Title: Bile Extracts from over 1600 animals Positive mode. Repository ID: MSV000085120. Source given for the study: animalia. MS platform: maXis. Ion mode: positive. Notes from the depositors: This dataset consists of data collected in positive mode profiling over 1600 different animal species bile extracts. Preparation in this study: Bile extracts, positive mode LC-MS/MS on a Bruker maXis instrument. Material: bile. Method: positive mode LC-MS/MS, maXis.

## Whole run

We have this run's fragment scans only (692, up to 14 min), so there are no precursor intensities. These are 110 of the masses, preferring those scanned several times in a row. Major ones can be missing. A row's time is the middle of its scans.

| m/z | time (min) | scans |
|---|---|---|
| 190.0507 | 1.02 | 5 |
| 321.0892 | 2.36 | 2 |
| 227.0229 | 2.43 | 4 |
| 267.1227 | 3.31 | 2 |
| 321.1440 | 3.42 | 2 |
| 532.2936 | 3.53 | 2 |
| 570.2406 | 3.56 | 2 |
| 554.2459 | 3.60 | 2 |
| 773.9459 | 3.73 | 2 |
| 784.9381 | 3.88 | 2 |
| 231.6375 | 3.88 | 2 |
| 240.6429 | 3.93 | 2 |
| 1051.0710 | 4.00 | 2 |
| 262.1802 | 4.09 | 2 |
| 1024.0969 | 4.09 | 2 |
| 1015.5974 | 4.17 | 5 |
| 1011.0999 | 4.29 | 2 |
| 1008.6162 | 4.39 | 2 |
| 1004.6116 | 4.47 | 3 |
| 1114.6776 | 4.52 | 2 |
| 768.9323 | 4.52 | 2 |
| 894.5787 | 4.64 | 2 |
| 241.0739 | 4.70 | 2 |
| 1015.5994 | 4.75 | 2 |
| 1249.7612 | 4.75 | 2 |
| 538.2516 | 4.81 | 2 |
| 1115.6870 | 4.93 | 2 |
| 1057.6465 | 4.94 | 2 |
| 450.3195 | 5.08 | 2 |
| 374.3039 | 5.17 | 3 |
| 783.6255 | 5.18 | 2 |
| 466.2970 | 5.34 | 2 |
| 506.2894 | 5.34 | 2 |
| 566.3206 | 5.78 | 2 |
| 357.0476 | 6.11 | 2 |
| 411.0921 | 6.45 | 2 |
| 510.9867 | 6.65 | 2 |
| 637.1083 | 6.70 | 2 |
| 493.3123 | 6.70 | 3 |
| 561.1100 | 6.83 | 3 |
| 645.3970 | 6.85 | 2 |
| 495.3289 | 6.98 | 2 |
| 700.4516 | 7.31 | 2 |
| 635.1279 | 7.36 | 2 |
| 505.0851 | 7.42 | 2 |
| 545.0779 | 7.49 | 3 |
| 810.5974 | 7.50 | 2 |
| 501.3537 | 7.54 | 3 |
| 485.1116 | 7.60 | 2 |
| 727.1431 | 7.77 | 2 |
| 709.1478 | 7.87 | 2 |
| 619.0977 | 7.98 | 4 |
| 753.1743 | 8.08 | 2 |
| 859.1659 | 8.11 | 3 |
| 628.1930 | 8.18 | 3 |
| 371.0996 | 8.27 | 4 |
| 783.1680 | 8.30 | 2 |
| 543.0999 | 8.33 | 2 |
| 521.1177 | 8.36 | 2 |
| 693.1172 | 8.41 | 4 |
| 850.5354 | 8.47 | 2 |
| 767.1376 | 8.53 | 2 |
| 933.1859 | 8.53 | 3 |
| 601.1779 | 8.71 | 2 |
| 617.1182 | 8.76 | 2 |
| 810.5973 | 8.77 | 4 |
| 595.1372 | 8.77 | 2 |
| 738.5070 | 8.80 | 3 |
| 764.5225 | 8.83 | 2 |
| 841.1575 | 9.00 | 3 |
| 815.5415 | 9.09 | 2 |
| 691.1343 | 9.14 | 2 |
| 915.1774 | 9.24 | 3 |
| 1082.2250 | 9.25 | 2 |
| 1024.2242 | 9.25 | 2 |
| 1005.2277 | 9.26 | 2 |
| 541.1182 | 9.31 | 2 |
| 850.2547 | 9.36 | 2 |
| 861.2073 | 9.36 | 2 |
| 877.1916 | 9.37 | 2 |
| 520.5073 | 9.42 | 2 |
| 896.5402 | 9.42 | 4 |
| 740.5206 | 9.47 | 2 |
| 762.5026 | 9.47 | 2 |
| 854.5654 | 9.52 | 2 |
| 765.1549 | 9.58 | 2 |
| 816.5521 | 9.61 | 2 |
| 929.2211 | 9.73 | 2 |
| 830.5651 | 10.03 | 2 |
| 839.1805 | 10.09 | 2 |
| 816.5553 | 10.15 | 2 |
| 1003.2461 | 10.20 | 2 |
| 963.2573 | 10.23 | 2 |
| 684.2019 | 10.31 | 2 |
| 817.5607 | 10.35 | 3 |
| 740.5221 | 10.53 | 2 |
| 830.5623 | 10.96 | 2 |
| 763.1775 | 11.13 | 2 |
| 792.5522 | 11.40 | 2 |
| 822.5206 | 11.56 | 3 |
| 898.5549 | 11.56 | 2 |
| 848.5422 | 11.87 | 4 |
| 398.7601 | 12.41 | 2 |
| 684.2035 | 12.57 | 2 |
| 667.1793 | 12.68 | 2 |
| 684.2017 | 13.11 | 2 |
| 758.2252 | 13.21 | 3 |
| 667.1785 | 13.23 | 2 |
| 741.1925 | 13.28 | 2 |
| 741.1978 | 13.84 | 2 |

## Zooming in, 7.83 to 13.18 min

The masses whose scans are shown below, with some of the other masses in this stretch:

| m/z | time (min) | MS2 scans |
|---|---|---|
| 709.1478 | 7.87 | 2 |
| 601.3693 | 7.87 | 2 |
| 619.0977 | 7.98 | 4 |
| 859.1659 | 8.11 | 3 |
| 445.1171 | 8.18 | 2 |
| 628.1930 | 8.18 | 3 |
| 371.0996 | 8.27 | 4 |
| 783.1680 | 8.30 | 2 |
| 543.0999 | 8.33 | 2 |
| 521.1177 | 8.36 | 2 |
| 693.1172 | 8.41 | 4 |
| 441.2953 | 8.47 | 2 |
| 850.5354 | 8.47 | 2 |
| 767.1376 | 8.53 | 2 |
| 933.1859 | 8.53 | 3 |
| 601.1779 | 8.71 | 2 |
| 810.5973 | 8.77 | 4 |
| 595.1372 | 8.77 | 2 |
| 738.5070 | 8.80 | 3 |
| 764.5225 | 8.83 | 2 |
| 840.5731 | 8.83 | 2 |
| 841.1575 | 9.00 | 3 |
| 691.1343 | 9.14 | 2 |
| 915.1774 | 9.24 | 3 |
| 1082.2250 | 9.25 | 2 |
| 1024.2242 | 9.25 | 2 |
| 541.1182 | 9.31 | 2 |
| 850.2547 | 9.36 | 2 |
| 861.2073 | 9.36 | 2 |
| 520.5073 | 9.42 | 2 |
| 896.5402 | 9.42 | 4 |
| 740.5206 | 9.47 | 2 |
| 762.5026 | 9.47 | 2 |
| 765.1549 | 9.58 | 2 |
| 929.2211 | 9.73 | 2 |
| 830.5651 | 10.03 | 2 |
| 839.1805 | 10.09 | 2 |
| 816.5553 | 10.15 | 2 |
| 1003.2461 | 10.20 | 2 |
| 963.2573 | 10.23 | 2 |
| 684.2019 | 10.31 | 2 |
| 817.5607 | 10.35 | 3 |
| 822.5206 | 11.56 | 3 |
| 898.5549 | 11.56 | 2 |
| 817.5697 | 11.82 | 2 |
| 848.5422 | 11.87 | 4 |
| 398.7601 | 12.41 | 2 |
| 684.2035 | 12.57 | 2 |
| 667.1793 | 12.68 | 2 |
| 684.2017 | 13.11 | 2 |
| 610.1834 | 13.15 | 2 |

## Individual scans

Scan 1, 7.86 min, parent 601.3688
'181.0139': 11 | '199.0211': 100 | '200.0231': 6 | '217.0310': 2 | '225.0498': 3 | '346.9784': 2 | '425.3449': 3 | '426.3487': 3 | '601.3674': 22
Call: Ion C33H54NaO8+, likely [M+Na]+ of C33H54O8; structure open. Estimated probability 0.81.
Candidates for C33H54O8 [M+Na]+, with the chance of each: CC(C)CC(=O)CC(C)C1CCC2C3CCC4CC(OC5OC(C(=O)O)C(O)C(O)C5O)CCC4(C)C3CCC12C (0.12); other (0.88)
Annotated peaks: 181.0139: C8H5O5+; 199.0211: C6H8NaO6+; 601.3674: C33H54NaO8+ precursor

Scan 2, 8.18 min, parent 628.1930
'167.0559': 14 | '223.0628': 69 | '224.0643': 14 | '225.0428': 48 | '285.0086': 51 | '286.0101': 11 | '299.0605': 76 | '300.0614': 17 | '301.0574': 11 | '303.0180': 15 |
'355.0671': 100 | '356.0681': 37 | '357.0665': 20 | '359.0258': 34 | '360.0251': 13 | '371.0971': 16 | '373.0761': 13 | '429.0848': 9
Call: Reads as siloxane background ion. Estimated probability 0.95.

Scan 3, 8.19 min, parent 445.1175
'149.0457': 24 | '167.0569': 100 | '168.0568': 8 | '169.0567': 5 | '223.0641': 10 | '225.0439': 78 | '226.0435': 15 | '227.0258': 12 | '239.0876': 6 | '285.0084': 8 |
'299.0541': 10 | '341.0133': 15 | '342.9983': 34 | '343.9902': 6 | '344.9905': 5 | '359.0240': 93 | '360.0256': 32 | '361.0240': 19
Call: Reads as siloxane background ion. Estimated probability 0.95.

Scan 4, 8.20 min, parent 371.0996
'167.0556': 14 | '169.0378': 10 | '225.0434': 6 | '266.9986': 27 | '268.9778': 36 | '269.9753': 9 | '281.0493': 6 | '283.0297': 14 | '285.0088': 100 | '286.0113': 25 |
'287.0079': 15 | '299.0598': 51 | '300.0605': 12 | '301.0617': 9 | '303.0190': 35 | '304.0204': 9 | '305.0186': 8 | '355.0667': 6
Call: Reads as siloxane background ion. Estimated probability 0.95.

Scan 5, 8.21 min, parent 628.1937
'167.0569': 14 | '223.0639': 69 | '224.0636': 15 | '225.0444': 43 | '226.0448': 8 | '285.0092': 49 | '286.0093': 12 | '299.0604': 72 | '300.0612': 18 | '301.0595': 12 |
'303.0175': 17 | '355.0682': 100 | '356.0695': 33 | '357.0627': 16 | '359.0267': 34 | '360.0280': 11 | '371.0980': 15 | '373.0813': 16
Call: Reads as siloxane background ion. Estimated probability 0.95.

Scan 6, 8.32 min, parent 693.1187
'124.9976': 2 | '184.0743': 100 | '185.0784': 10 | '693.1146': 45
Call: Reads as inorganic or metal-containing ion. This scan alone may not settle the call. Estimated probability 0.64.

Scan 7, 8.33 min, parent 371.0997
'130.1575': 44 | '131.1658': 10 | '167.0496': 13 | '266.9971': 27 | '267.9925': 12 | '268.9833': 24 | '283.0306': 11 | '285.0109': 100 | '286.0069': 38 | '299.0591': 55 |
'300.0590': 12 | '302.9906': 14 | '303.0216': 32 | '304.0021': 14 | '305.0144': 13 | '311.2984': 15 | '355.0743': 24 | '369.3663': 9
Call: Reads as siloxane background ion. Estimated probability 0.95.

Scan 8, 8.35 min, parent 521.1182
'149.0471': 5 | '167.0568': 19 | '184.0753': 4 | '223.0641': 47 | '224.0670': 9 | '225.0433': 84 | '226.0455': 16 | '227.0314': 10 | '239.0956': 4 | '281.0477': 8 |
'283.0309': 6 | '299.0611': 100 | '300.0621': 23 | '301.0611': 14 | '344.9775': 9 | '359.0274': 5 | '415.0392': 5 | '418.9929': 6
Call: Reads as siloxane background ion. Estimated probability 0.95.

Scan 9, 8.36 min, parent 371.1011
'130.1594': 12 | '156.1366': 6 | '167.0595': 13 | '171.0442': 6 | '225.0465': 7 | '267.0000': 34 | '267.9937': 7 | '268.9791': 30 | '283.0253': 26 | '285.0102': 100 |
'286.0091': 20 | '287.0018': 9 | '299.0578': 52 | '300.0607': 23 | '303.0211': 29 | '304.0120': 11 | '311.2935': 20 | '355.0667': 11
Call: Reads as siloxane background ion. Estimated probability 0.95.

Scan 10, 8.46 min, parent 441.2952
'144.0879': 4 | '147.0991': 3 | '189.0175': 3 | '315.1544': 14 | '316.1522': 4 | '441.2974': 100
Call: Tentative composition C26H42NaO4+.

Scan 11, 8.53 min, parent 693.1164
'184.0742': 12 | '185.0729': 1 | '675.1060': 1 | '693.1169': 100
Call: Reads as inorganic or metal-containing ion. This scan alone may not settle the call. Estimated probability 0.78.

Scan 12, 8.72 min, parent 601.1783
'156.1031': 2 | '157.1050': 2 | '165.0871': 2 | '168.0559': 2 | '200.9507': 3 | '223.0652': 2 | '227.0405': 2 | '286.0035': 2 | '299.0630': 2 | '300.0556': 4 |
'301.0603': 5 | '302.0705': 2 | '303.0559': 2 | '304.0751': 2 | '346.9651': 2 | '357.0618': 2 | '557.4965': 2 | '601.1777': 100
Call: Small ions: 168.0559 C10H6N3+, 156.1031 C8H14NO2+. No confident formula. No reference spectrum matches.

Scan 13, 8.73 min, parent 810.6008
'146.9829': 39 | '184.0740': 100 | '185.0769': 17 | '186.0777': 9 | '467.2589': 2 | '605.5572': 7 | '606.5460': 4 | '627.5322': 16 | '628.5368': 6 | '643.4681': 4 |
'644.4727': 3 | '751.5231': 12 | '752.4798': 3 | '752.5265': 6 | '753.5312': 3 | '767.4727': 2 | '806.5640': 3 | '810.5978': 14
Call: Probably PC 38:4, C46H84NO8P, as [M+H]+. This scan alone may not settle the call. Estimated probability 0.84.
Annotated peaks: 184.0740: C5H15NO4P+; 810.5978: C46H85NO8P+ precursor

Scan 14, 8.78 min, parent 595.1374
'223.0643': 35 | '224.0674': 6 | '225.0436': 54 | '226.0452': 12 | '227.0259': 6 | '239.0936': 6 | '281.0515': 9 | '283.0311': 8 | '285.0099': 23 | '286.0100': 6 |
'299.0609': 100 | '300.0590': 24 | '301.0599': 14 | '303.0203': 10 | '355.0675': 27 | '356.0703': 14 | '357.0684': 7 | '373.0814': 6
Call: Reads as siloxane background ion. Estimated probability 0.95.

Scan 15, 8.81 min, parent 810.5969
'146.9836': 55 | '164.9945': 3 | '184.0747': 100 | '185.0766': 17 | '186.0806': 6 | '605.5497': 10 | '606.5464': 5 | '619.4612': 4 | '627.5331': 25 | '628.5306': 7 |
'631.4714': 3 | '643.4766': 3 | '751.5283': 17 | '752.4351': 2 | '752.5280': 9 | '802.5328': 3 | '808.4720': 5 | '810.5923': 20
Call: Probably PC 38:4, C46H84NO8P, as [M+H]+. This scan alone may not settle the call. Estimated probability 0.90.
Annotated peaks: 184.0747: C5H15NO4P+; 605.5497: C39H73O4+; 606.5464: C38H72NO4+; 628.5306: C40H70NO4+; 751.5283: C43H76O8P+ (C3H9N lost); 752.5280: C42H75NO8P+ (C4H10 lost)

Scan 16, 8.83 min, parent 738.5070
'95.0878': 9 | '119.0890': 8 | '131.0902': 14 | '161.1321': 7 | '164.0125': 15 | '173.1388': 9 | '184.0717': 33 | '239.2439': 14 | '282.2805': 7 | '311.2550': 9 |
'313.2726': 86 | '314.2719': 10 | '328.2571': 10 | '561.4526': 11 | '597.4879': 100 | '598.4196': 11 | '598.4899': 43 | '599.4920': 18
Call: Tentative composition C41H73NO8P+. This scan alone may not settle the call.

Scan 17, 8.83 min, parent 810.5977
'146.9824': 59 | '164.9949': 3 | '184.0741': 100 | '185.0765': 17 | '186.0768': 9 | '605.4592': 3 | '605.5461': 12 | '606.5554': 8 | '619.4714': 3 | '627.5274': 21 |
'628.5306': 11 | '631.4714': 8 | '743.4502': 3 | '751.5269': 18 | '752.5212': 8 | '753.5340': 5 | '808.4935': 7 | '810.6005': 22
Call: Probably PC 38:4, C46H84NO8P, as [M+H]+. This scan alone may not settle the call. Estimated probability 0.90.
Annotated peaks: 184.0741: C5H15NO4P+; 628.5306: C40H70NO4+; 631.4714: C35H68O7P+; 751.5269: C43H76O8P+ (C3H9N lost); 752.5212: C42H75NO8P+ (C4H10 lost)

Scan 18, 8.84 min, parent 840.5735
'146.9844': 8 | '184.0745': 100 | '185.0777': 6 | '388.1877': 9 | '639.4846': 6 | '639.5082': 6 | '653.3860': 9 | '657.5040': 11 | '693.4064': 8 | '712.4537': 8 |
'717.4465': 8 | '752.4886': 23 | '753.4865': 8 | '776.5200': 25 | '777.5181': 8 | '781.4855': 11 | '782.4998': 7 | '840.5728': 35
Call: Ion C46H83NO10P+, likely [M+H]+ of C46H82NO10P; structure open. Estimated probability 0.75. Likely class: Glycerophospholipids.
Annotated peaks: 146.9844: C4H4O4P+; 184.0745: C5H15NO4P+; 653.3860: C35H58O9P+; 657.5040: C41H70O4P+; 712.4537: C38H67NO9P+; 752.4886: C41H71NO9P+ (C5H12O lost); 782.4998: C42H73NO10P+ (C4H10 lost); 840.5728: C46H83NO10P+ precursor

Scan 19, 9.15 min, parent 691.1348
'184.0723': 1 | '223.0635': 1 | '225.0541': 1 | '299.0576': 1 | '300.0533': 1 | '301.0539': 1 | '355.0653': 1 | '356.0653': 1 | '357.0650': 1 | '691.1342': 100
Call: Reads as inorganic or metal-containing ion. This scan alone may not settle the call. Estimated probability 0.71.

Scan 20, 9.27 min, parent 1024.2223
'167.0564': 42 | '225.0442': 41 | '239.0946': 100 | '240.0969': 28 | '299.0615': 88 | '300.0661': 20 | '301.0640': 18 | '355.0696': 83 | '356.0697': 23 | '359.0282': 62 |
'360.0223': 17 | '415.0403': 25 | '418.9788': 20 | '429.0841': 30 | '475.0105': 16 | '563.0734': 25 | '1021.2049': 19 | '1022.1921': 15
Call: Reads as siloxane background ion. Estimated probability 0.95.

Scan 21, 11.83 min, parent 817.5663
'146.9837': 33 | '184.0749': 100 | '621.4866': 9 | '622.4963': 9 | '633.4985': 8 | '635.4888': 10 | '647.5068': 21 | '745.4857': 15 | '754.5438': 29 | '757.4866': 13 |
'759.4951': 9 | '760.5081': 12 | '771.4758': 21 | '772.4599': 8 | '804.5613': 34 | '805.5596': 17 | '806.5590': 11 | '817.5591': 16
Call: Tentative composition C43H82N2O10P+.

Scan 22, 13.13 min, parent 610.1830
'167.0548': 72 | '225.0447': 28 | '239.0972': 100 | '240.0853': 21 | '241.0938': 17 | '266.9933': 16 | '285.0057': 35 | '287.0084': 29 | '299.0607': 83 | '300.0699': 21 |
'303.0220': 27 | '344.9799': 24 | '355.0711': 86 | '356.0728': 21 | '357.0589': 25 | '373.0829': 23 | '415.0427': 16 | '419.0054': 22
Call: Reads as siloxane background ion. Estimated probability 0.95.

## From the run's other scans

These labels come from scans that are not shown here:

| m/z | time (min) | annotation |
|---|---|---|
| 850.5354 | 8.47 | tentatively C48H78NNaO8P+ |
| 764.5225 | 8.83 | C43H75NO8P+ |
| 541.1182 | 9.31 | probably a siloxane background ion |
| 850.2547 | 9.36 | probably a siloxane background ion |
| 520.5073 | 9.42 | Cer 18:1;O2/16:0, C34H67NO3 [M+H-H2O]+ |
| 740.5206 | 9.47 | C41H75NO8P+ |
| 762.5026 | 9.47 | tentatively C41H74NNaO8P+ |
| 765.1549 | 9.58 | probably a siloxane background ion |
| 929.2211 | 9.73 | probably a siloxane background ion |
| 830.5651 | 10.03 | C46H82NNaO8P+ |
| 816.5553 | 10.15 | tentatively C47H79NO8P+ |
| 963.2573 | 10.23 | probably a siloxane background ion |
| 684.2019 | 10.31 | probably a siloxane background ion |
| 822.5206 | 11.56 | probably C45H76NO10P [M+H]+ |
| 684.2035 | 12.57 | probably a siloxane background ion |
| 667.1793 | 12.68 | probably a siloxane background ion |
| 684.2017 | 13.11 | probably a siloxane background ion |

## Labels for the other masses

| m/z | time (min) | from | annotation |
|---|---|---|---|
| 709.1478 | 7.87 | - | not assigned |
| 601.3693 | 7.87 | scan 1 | probably C33H54O8 [M+Na]+ |
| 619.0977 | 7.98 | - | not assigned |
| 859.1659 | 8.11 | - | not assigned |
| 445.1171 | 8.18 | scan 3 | probably a siloxane background ion |
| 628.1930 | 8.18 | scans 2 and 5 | probably a siloxane background ion |
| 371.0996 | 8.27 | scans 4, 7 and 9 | probably a siloxane background ion |
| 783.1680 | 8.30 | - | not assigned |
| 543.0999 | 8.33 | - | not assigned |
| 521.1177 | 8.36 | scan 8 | probably a siloxane background ion |
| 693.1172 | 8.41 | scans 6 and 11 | probably an inorganic or metal-containing ion |
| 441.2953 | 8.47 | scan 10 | tentatively C26H42NaO4+ |
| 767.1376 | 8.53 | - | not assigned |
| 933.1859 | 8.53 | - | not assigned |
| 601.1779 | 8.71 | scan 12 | not assigned |
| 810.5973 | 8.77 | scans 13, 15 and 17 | likely PC 38:4, C46H84NO8P [M+H]+ |
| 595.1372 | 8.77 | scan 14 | probably a siloxane background ion |
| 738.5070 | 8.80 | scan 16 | tentatively C41H73NO8P+ |
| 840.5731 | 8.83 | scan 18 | probably C46H82NO10P [M+H]+ |
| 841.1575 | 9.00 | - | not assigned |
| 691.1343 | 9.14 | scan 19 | probably an inorganic or metal-containing ion |
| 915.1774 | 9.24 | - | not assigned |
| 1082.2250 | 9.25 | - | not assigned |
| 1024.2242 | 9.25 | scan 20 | probably a siloxane background ion |
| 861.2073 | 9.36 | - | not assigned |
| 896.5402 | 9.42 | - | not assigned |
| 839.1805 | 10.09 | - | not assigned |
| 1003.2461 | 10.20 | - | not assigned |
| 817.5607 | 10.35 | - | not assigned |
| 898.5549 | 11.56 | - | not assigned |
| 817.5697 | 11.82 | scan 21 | tentatively C43H82N2O10P+ |
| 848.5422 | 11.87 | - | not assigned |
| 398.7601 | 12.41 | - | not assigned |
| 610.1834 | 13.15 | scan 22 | probably a siloxane background ion |